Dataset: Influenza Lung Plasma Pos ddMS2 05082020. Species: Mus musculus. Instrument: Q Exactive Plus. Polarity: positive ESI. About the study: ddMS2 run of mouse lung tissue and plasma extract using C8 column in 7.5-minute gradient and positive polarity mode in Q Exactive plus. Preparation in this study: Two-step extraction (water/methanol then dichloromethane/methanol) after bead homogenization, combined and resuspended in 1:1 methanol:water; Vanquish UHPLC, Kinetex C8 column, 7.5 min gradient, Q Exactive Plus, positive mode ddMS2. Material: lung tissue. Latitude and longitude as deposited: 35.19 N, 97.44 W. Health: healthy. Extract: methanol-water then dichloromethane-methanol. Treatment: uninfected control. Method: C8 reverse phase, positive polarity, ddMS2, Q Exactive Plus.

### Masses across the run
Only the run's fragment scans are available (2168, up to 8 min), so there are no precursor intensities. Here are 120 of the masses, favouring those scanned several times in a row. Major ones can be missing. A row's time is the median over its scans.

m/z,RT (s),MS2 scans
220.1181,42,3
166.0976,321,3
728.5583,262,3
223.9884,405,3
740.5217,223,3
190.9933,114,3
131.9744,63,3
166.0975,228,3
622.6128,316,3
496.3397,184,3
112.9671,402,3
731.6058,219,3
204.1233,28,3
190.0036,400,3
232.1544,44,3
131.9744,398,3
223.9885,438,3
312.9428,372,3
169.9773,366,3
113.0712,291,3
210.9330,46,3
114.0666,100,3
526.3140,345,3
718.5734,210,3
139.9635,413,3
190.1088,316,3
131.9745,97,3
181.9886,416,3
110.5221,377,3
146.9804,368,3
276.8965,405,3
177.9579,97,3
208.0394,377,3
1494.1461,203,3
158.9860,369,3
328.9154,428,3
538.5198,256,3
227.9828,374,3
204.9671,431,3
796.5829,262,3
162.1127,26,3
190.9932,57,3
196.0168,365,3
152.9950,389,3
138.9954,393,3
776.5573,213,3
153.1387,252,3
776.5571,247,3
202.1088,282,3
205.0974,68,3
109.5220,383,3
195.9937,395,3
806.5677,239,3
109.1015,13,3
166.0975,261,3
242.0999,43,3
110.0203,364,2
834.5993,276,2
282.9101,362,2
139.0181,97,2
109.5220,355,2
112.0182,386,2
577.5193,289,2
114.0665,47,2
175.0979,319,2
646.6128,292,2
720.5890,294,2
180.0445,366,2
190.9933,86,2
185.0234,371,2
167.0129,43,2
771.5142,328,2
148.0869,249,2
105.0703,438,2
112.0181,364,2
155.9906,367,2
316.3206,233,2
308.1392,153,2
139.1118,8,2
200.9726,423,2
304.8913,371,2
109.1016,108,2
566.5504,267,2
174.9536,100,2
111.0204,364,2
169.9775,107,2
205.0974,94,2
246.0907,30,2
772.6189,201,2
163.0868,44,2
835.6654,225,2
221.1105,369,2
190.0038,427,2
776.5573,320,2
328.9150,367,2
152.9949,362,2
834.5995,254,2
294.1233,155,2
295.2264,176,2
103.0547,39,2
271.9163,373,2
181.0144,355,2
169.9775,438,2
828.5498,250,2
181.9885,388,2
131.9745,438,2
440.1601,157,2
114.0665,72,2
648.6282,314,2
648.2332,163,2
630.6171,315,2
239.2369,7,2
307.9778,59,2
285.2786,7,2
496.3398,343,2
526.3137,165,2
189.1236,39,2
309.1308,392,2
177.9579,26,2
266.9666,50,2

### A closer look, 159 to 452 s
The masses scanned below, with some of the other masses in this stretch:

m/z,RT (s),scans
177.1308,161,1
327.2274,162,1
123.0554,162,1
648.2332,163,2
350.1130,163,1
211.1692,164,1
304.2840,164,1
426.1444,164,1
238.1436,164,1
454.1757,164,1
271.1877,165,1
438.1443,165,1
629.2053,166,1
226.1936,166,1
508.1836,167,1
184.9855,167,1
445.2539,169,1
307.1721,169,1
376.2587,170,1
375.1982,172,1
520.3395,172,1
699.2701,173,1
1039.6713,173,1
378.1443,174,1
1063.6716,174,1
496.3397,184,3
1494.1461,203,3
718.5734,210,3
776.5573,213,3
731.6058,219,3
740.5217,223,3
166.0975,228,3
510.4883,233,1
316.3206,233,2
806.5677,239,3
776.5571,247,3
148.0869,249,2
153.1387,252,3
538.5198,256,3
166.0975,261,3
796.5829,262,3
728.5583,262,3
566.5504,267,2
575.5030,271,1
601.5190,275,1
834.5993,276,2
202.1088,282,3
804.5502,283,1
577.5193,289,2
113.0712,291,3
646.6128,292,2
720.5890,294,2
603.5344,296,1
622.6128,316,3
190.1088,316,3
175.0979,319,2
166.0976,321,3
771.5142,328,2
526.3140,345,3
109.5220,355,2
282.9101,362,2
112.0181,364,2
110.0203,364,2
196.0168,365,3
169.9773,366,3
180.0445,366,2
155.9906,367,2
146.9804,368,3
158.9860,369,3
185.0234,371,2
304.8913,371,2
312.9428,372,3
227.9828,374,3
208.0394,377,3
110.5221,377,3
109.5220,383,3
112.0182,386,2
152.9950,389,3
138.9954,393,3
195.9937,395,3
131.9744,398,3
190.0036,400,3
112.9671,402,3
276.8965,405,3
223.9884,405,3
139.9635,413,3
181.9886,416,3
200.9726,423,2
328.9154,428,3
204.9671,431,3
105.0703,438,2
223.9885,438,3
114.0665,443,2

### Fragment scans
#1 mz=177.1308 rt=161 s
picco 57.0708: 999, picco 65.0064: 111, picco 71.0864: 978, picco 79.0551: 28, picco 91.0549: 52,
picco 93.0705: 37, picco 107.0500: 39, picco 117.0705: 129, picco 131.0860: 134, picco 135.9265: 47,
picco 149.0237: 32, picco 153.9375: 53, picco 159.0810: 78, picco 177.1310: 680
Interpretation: Ion C9H21OS+, likely [M+H]+ of C9H20OS; structure open.
Peak assignments: 177.1310 C9H21OS+ (precursor); 71.0864 C5H11+; 65.0064 CH5OS+; 57.0708 C4H9+

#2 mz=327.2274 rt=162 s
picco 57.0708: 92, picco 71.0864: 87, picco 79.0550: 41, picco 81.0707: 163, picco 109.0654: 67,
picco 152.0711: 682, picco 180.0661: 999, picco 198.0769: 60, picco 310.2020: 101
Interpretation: Ion C17H31N2O4+, likely [M+NH4]+ of C17H27NO4; structure open. Some main peaks are unassigned, so the spectrum may be mixed.

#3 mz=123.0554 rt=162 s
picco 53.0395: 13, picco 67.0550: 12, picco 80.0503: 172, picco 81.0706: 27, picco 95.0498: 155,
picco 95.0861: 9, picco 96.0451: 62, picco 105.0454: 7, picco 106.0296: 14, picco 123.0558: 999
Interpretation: [M+H]+ of C6H6N2O; a weak lead is Nicotinamide, NC(=O)c1cccnc1 or something close to it. Likely class: Pyridines and derivatives.
Candidates for C6H6N2O [M+H]+, with the chance of each: Nicotinamide, NC(=O)c1cccnc1 (0.48); none of these (0.52)
Peak assignments: 123.0558 C6H7N2O+ (precursor); 106.0296 C6H4NO+ (NH3 lost); 96.0451 C5H6NO+ (HCN lost); 80.0503 C5H6N+ (HNCO lost); 67.0550 C5H7+ (CN2O lost); 53.0395 C4H5+ (C2H2N2O lost)

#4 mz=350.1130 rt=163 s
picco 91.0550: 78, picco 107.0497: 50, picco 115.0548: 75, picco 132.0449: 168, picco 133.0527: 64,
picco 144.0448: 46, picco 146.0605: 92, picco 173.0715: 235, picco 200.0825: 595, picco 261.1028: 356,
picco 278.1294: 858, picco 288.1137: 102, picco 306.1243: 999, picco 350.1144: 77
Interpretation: Ion C19H16N3O4+, likely [M+H]+ of C19H15N3O4; structure open.
Peak assignments: 350.1144 C19H16N3O4+ (precursor); 306.1243 C18H16N3O2+ (CO2 lost); 288.1137 C18H14N3O+ (CH2O3 lost); 278.1294 C17H16N3O+ (C2O3 lost); 261.1028 C17H13N2O+ (C2H3NO3 lost); 200.0825 C11H10N3O+; 173.0715 C10H9N2O+; 146.0605 C9H8NO+; 144.0448 C9H6NO+; 132.0449 C8H6NO+; 115.0548 C9H7+; 107.0497 C7H7O+; 91.0550 C7H7+

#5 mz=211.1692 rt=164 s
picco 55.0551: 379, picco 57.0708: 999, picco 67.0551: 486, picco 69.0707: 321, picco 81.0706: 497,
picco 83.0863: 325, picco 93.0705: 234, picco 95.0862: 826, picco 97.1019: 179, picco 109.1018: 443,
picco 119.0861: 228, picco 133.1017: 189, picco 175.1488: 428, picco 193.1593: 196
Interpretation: Likely the lipid FA 13:1;O (C13H24O3, [M+H-H2O]+).
Peak assignments: 193.1593 C13H21O+ (H2O lost); 175.1488 C13H19+ (2 H2O lost); 133.1017 C10H13+; 109.1018 C8H13+; 97.1019 C7H13+; 95.0862 C7H11+; 93.0705 C7H9+; 83.0863 C6H11+; 81.0706 C6H9+; 69.0707 C5H9+; 67.0551 C5H7+; 57.0708 C4H9+; 55.0551 C4H7+

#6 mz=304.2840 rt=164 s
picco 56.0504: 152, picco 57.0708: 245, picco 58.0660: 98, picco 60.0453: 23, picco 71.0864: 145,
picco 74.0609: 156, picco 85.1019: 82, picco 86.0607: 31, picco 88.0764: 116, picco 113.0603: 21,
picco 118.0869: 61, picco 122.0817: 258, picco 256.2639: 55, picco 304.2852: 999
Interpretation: Ion C17H38NO3+, likely [M+H]+ of C17H37NO3; structure open. Likely class: Organonitrogen compounds.
Candidates for C17H37NO3 [M+H]+, with the chance of each: N,N-bis(2-hydroxyethyl)tridecan-1-amine oxide, CCCCCCCCCCCCC[N+]([O-])(CCO)CCO (0.49); none of these (0.51)
Peak assignments: 304.2852 C17H38NO3+ (precursor); 256.2639 C16H34NO+ (CH4O2 lost); 122.0817 C4H12NO3+; 118.0869 C5H12NO2+; 113.0603 C6H9O2+; 88.0764 C4H10NO+; 86.0607 C4H8NO+; 85.1019 C6H13+; 74.0609 C3H8NO+; 71.0864 C5H11+; 60.0453 C2H6NO+; 58.0660 C3H8N+; 57.0708 C4H9+; 56.0504 C3H6N+

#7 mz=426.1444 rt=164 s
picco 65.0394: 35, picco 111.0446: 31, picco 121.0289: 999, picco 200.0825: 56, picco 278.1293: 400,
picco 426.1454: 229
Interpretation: Ion C25H20N3O4+, likely [M+H]+ of C25H19N3O4; structure open.
Candidates for C25H19N3O4 [M+H]+, with the chance of each: O=C(Nc1ncc(-c2ccc(O)cc2)nc1Cc1ccccc1)C(=O)c1ccc(O)cc1 (in silico) (0.20); none of these (0.80)
Peak assignments: 426.1454 C25H20N3O4+ (precursor); 278.1293 C17H16N3O+; 200.0825 C11H10N3O+; 121.0289 C7H5O2+

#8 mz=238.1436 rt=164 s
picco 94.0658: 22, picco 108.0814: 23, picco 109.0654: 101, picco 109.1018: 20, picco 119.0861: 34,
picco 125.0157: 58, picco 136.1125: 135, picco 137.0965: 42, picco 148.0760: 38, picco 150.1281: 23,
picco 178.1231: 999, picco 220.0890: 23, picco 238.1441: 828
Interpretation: Ion C13H20NO3+, likely [M+H]+ of C13H19NO3; structure open. Likely class: Azoles.
Peak assignments: 238.1441 C13H20NO3+ (precursor); 178.1231 C11H16NO+ (C2H4O2 lost); 137.0965 C9H13O+; 136.1125 C9H14N+; 109.0654 C7H9O+

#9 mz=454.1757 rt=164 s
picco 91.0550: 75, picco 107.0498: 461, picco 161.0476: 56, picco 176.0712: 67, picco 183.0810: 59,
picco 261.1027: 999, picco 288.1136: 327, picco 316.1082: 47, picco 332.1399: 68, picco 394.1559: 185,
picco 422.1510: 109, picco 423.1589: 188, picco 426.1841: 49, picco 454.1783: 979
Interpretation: Best ion formula, uncertain: C27H24N3O4+.
Candidates for C27H23N3O4 [M+H]+, with the chance of each: COC1(Cc2ccc(O)cc2)N=C2C(Cc3ccccc3)=NC(c3ccc(O)cc3)=CN2C1=O (in silico) (0.15); none of these (0.85)
Peak assignments: 454.1783 C27H24N3O4+ (precursor); 426.1841 C26H24N3O3+ (CO lost); 423.1589 C26H21N3O3+•; 422.1510 C26H20N3O3+ (CH4O lost); 394.1559 C25H20N3O2+ (C2H4O2 lost); 332.1399 C20H18N3O2+; 288.1136 C18H14N3O+; 261.1027 C17H13N2O+; 183.0810 C13H11O+; 176.0712 C10H10NO2+; 107.0498 C7H7O+; 91.0550 C7H7+

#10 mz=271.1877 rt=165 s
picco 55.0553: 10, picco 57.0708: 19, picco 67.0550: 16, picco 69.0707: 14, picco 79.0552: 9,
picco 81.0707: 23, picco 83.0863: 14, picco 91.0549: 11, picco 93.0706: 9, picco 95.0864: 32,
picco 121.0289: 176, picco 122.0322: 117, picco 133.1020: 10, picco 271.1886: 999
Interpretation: The ion is C13H28NaO4+. Another ion of the same compound would help confirm this.

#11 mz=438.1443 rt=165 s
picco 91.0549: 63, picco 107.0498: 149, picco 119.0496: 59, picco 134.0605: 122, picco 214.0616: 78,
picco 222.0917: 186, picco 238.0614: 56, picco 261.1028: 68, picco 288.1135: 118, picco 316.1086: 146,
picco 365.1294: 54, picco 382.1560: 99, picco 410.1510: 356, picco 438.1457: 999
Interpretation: Ion C26H20N3O4+, likely [M+H]+ of C26H19N3O4; structure open.
Candidates for C26H19N3O4 [M+H]+, with the chance of each: O=C1C(=Cc2ccc(O)cc2)N=C2C(Cc3cccc(O)c3)=NC(c3ccc(O)cc3)=CN12 (in silico) (0.06); O=C1C(=Cc2ccc(O)c(O)c2)N=C2C(Cc3ccccc3)=NC(c3ccc(O)cc3)=CN12 (in silico) (0.06); none of these (0.88)
Peak assignments: 438.1457 C26H20N3O4+ (precursor); 410.1510 C25H20N3O3+ (CO lost); 382.1560 C24H20N3O2+ (C2O2 lost); 365.1294 C24H17N2O2+ (C2H3NO2 lost); 316.1086 C19H14N3O2+; 261.1028 C17H13N2O+; 222.0917 C15H12NO+; 214.0616 C11H8N3O2+; 134.0605 C8H8NO+; 119.0496 C8H7O+; 107.0498 C7H7O+; 91.0549 C7H7+

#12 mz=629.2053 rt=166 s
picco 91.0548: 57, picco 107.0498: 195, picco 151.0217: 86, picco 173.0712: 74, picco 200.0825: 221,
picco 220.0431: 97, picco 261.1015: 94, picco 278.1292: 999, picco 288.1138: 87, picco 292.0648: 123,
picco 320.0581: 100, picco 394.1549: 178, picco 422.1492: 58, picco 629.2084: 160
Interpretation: By mass alone: 107.0498 C7H7O+, 91.0548 C7H7+. No confident formula. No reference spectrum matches.

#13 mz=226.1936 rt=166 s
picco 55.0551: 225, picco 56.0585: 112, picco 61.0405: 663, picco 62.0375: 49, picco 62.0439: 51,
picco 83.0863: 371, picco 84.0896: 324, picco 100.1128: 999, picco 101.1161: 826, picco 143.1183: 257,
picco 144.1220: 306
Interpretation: By mass alone: 100.1128 C6H14N+, 83.0863 C6H11+, 55.0551 C4H7+. No confident formula. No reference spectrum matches.

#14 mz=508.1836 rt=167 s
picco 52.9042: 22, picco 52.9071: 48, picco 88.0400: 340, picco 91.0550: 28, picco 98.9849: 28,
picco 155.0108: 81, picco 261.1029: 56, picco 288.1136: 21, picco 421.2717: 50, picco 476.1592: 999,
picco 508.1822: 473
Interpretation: Ion C28H27N3NaO5+, likely [M+Na]+ of C28H27N3O5; structure open. Another ion of the same compound would help confirm this.
Peak assignments: 508.1822 C28H27N3NaO5+ (precursor); 476.1592 C27H23N3NaO4+ (CH4O lost); 261.1029 C17H13N2O+; 88.0400 C3H6NO2+

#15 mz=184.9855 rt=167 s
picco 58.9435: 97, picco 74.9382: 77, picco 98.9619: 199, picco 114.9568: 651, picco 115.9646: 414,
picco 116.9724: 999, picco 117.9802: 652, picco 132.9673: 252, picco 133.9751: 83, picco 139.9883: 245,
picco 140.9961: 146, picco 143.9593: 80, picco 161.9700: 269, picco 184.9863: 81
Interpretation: Reads as inorganic or metal-containing ion.

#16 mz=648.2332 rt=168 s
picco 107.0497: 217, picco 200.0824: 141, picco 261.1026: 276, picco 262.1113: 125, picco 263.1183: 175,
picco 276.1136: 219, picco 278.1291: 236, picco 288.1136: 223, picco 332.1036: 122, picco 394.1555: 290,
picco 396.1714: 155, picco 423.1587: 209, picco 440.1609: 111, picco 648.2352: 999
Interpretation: By mass alone: 107.0497 C7H7O+. No confident formula. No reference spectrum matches.

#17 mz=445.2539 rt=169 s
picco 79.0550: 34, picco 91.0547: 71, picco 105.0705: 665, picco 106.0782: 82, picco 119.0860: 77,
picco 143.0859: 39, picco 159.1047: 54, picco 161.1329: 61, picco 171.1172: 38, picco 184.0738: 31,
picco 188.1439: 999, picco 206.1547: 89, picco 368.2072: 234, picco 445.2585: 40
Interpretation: By mass alone: 161.1329 C12H17+, 119.0860 C9H11+, 105.0705 C8H9+, 91.0547 C7H7+. No confident formula. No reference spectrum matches.

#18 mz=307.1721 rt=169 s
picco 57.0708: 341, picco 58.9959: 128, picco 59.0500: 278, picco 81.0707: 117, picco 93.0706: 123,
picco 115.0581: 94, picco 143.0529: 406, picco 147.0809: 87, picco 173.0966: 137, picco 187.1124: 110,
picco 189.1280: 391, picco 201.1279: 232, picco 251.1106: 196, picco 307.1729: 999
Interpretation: Precursor loses C4H8 to 251.1106. Ranked ion formulas (unconfirmed): C18H27O2S+ 0.90. If C18H27O2S+: assigned ions: 251.1106 C14H19O2S+, 201.1279 C14H17O+, 189.1280 C13H17O+, 187.1124 C13H15O+, 173.0966 C12H13O+, 147.0809 C10H11O+, 143.0529 C7H11OS+, 115.0581 C6H11S+, 93.0706 C7H9+, 81.0707 C6H9+, 59.0500 C3H7O+, 58.9959 C2H3S+, 57.0708 C4H9+. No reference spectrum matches.

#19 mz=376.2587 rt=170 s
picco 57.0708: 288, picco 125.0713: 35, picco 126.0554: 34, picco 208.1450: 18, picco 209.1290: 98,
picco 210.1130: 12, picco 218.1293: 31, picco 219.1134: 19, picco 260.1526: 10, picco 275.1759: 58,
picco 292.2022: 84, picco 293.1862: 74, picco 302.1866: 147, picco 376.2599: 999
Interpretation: [M+H]+ of C21H33N3O3, probably CC(C)(C)C(=O)Nc1cc(NC(=O)C(C)(C)C)cc(NC(=O)C(C)(C)C)c1. Likely class: Benzene and substituted derivatives.
Candidates for C21H33N3O3 [M+H]+, with the chance of each: CC(C)(C)C(=O)Nc1cc(NC(=O)C(C)(C)C)cc(NC(=O)C(C)(C)C)c1 (0.75); none of these (0.25)
Peak assignments: 376.2599 C21H34N3O3+ (precursor); 275.1759 C16H23N2O2+ from *c1cc(NC(=O)C(C)(C)C)cc(NC(=O)C(C)(C)C)c1; 219.1134 C12H15N2O2+; 218.1293 C12H16N3O+; 210.1130 C11H16NO3+; 209.1290 C11H17N2O2+; 208.1450 C11H18N3O+; 126.0554 C6H8NO2+; 125.0713 C6H9N2O+; 57.0708 C4H9+ from *C(C)(C)C

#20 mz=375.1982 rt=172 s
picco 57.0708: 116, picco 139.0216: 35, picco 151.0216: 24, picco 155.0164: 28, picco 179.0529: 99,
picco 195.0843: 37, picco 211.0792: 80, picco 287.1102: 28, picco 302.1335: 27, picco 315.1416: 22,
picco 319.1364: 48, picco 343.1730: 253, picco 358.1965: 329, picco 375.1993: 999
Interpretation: Probably not a sample metabolite as such: iron adduct ion, FeC18H38NOCl+.

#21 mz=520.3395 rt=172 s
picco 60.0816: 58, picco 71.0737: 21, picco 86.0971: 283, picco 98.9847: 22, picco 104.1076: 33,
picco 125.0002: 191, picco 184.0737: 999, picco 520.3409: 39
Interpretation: lysophosphatidylcholine; LPC 18:2; C26H50NO7P; [M+H]+. The chain is known only by its carbons and double bonds.
Peak assignments: 520.3409 C26H51NO7P+ (precursor); 184.0737 C5H15NO4P+; 125.0002 C2H6O4P+; 86.0971 C5H12N+; 60.0816 C3H10N+

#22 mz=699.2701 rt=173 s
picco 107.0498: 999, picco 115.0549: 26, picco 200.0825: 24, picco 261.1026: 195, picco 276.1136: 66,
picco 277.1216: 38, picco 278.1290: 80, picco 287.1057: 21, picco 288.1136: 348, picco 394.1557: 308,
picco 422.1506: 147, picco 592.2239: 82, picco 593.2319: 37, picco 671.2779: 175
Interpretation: Precursor loses CO to 671.2779. By mass alone: 107.0498 C7H7O+. No confident formula. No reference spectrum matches.

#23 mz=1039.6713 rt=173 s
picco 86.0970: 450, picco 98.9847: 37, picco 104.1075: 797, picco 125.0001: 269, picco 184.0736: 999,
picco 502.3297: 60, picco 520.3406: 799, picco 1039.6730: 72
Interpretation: Appears at about the same time as scan 21, and the two masses fit one molecule, C26H50NO7P, as [M+H]+ there and [2M+H]+ here. The ion is then C52H101N2O14P2+.
Peak assignments: 1039.6730 C52H101N2O14P2+ (precursor); 184.0736 C5H15NO4P+; 125.0001 C2H6O4P+; 104.1075 C5H14NO+; 86.0970 C5H12N+

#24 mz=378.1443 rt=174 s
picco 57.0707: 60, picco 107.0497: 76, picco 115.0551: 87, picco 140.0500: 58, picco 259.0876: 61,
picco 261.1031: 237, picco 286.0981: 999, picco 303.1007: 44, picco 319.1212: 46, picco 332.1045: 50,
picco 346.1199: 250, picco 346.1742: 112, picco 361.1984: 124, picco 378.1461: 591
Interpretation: Best ion formula, uncertain: C21H20N3O4+.
Peak assignments: 378.1461 C21H20N3O4+ (precursor); 346.1199 C20H16N3O3+ (CH4O lost); 332.1045 C19H14N3O3+ (C2H6O lost); 286.0981 C18H12N3O+ (C3H8O3 lost); 261.1031 C17H13N2O+; 259.0876 C17H11N2O+; 140.0500 C10H6N+; 115.0551 C9H7+; 107.0497 C7H7O+; 57.0707 C4H9+

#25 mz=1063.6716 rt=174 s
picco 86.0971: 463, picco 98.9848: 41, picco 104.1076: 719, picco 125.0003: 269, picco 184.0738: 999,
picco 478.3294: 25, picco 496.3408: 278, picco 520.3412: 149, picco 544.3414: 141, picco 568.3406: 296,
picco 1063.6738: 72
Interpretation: Best ion formula, uncertain: C54H101N2O14P2+.
Peak assignments: 1063.6738 C54H101N2O14P2+ (precursor); 184.0738 C5H15NO4P+; 125.0003 C2H6O4P+; 104.1076 C5H14NO+; 98.9848 H4O4P+; 86.0971 C5H12N+

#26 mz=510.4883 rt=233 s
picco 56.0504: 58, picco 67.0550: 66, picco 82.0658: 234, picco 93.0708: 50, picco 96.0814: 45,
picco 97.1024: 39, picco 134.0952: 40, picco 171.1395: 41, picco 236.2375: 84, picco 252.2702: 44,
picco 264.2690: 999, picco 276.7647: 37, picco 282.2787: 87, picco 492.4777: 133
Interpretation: Tentatively the lipid Cer 32:1;O2 (C32H63NO3, [M+H]+).
Peak assignments: 264.2690 C18H34N+; 252.2702 C17H34N+; 171.1395 C10H19O2+; 96.0814 C6H10N+; 93.0708 C7H9+; 82.0658 C5H8N+; 67.0550 C5H7+; 56.0504 C3H6N+

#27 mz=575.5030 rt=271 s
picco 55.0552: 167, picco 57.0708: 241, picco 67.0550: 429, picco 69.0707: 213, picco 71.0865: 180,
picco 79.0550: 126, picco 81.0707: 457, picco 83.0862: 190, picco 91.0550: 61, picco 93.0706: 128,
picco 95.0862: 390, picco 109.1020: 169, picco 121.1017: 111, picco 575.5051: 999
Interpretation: The ion is C37H67O4+. Likely class: Glycerolipids.
Peak assignments: 575.5051 C37H67O4+ (precursor); 121.1017 C9H13+; 109.1020 C8H13+; 95.0862 C7H11+; 93.0706 C7H9+; 91.0550 C7H7+; 83.0862 C6H11+; 81.0707 C6H9+; 79.0550 C6H7+; 71.0865 C5H11+; 69.0707 C5H9+; 67.0550 C5H7+; 57.0708 C4H9+; 55.0552 C4H7+

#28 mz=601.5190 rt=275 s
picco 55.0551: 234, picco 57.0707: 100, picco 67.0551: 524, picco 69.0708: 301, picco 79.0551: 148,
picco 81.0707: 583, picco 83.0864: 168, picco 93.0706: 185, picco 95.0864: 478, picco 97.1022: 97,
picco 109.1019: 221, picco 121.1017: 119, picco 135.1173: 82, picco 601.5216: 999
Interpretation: Ion C39H69O4+, likely [M+H-H2O]+ of C39H70O5; structure open. Likely class: Glycerolipids.
Peak assignments: 601.5216 C39H69O4+ (precursor); 135.1173 C10H15+; 121.1017 C9H13+; 109.1019 C8H13+; 97.1022 C7H13+; 95.0864 C7H11+; 93.0706 C7H9+; 83.0864 C6H11+; 81.0707 C6H9+; 79.0551 C6H7+; 69.0708 C5H9+; 67.0551 C5H7+; 57.0707 C4H9+; 55.0551 C4H7+

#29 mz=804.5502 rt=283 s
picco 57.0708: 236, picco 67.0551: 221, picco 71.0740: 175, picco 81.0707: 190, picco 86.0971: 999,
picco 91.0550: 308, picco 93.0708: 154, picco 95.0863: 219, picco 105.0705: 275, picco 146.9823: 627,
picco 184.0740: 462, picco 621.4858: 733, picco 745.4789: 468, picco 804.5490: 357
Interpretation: Ion C44H80NNaO8P+, likely [M+Na]+ of C44H80NO8P; structure open. Likely class: Glycerophospholipids.
Peak assignments: 804.5490 C44H80NNaO8P+ (precursor); 745.4789 C41H71NaO8P+ (C3H9N lost); 146.9823 C2H5NaO4P+; 105.0705 C8H9+; 95.0863 C7H11+; 93.0708 C7H9+; 91.0550 C7H7+; 86.0971 C5H12N+; 81.0707 C6H9+; 67.0551 C5H7+; 57.0708 C4H9+

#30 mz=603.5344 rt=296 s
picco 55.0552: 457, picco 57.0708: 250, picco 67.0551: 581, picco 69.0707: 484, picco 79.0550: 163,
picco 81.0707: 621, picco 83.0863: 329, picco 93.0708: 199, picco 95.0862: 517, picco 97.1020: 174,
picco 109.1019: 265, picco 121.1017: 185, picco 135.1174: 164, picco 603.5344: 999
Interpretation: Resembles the [M+H]+ spectrum of DG 36:2 (m/z 621.5453); the precursor differs by -H2O. Ion formula C39H71O4+. Probably water lost: an anhydro form, or an in-source dehydration ion of the same compound; the site is not known.
Peak assignments: 603.5344 C39H71O4+ (precursor); 135.1174 C10H15+; 121.1017 C9H13+; 109.1019 C8H13+; 97.1020 C7H13+; 95.0862 C7H11+; 93.0708 C7H9+; 83.0863 C6H11+; 81.0707 C6H9+; 79.0550 C6H7+; 69.0707 C5H9+; 67.0551 C5H7+; 57.0708 C4H9+; 55.0552 C4H7+

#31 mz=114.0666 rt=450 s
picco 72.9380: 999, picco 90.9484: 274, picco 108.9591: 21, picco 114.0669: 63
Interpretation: Best ion formula, uncertain: C4H8N3O+. Some main peaks are unassigned, so the spectrum may be mixed.

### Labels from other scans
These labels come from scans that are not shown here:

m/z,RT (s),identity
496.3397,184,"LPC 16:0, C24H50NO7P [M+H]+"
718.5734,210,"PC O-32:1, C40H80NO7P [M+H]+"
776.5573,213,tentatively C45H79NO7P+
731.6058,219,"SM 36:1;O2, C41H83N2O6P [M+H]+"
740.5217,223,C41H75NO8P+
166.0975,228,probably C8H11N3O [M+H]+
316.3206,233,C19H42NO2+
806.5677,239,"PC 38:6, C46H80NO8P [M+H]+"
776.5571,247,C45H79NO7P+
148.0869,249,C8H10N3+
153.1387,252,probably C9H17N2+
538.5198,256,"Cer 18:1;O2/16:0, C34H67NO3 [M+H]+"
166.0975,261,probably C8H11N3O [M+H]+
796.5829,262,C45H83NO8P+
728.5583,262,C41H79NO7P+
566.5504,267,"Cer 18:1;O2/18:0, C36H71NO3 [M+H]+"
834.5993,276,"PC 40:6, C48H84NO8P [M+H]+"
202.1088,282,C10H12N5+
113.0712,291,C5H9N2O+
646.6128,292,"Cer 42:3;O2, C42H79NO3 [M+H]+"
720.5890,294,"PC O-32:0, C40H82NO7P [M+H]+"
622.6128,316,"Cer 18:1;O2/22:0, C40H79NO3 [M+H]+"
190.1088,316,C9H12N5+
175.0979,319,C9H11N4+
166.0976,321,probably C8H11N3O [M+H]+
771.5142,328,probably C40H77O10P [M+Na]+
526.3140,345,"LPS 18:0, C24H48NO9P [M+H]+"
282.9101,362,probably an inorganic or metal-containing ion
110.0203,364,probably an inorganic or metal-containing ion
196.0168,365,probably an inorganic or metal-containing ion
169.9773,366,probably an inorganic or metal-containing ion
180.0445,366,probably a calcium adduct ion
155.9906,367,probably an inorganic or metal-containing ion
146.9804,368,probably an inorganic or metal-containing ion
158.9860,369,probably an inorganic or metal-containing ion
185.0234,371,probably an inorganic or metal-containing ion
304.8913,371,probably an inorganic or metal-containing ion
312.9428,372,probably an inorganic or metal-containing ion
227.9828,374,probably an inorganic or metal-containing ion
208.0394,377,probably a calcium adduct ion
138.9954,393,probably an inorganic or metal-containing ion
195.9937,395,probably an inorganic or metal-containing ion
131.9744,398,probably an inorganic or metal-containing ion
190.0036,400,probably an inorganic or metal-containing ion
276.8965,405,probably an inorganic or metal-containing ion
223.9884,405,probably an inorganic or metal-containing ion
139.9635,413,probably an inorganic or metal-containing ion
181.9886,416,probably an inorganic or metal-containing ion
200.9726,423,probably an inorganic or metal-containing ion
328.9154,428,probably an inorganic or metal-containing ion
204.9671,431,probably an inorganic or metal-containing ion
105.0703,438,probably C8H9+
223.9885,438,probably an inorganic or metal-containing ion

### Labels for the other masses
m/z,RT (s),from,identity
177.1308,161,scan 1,probably C9H20OS [M+H]+
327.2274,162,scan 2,probably C17H27NO4 [M+NH4]+ (the spectrum may be mixed)
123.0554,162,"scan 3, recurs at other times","tentatively Nicotinamide or an isomer, C6H6N2O [M+H]+ (perhaps background, or a peak's tail)"
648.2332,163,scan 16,unknown
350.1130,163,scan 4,probably C19H15N3O4 [M+H]+
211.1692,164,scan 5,"likely FA 13:1;O, C13H24O3 [M+H-H2O]+"
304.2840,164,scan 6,probably C17H37NO3 [M+H]+
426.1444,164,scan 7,probably C25H19N3O4 [M+H]+
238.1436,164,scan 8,probably C13H19NO3 [M+H]+
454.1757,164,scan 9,tentatively C27H24N3O4+
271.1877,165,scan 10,probably C13H28NaO4+
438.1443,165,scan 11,probably C26H19N3O4 [M+H]+
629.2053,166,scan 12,unknown
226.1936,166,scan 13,unknown
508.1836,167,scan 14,probably C28H27N3O5 [M+Na]+
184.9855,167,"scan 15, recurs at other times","probably an inorganic or metal-containing ion (perhaps background, or a peak's tail)"
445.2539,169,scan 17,unknown
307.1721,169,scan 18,unknown
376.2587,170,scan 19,"likely CC(C)(C)C(=O)Nc1cc(NC(=O)C(C)(C)C)cc(NC(=O)C(C)(C)C)c1, C21H33N3O3 [M+H]+, usually a lab contaminant"
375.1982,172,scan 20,probably an iron adduct ion
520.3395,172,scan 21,"LPC 18:2, C26H50NO7P [M+H]+"
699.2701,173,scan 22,unknown
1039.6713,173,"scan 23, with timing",probably [2M+H]+ of the molecule that gives 520.3395 (LPC 18:2)
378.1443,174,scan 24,tentatively C21H20N3O4+
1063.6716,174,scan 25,tentatively C54H101N2O14P2+
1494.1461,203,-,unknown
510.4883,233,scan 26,"tentatively Cer 32:1;O2, C32H63NO3 [M+H]+"
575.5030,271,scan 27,C37H67O4+
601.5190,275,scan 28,probably C39H70O5 [M+H-H2O]+
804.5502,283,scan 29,probably C44H80NO8P [M+Na]+
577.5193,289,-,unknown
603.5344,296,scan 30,C39H71O4+
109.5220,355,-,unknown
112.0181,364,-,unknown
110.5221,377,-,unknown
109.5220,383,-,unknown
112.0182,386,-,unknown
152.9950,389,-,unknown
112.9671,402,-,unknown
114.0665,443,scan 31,tentatively C4H8N3O+ (the spectrum may be mixed)

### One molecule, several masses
- At 172 s, 2 masses probably come from one molecule, LPC 18:2 (C26H50NO7P): 520.3395 [M+H]+ and 1039.6713 [2M+H]+.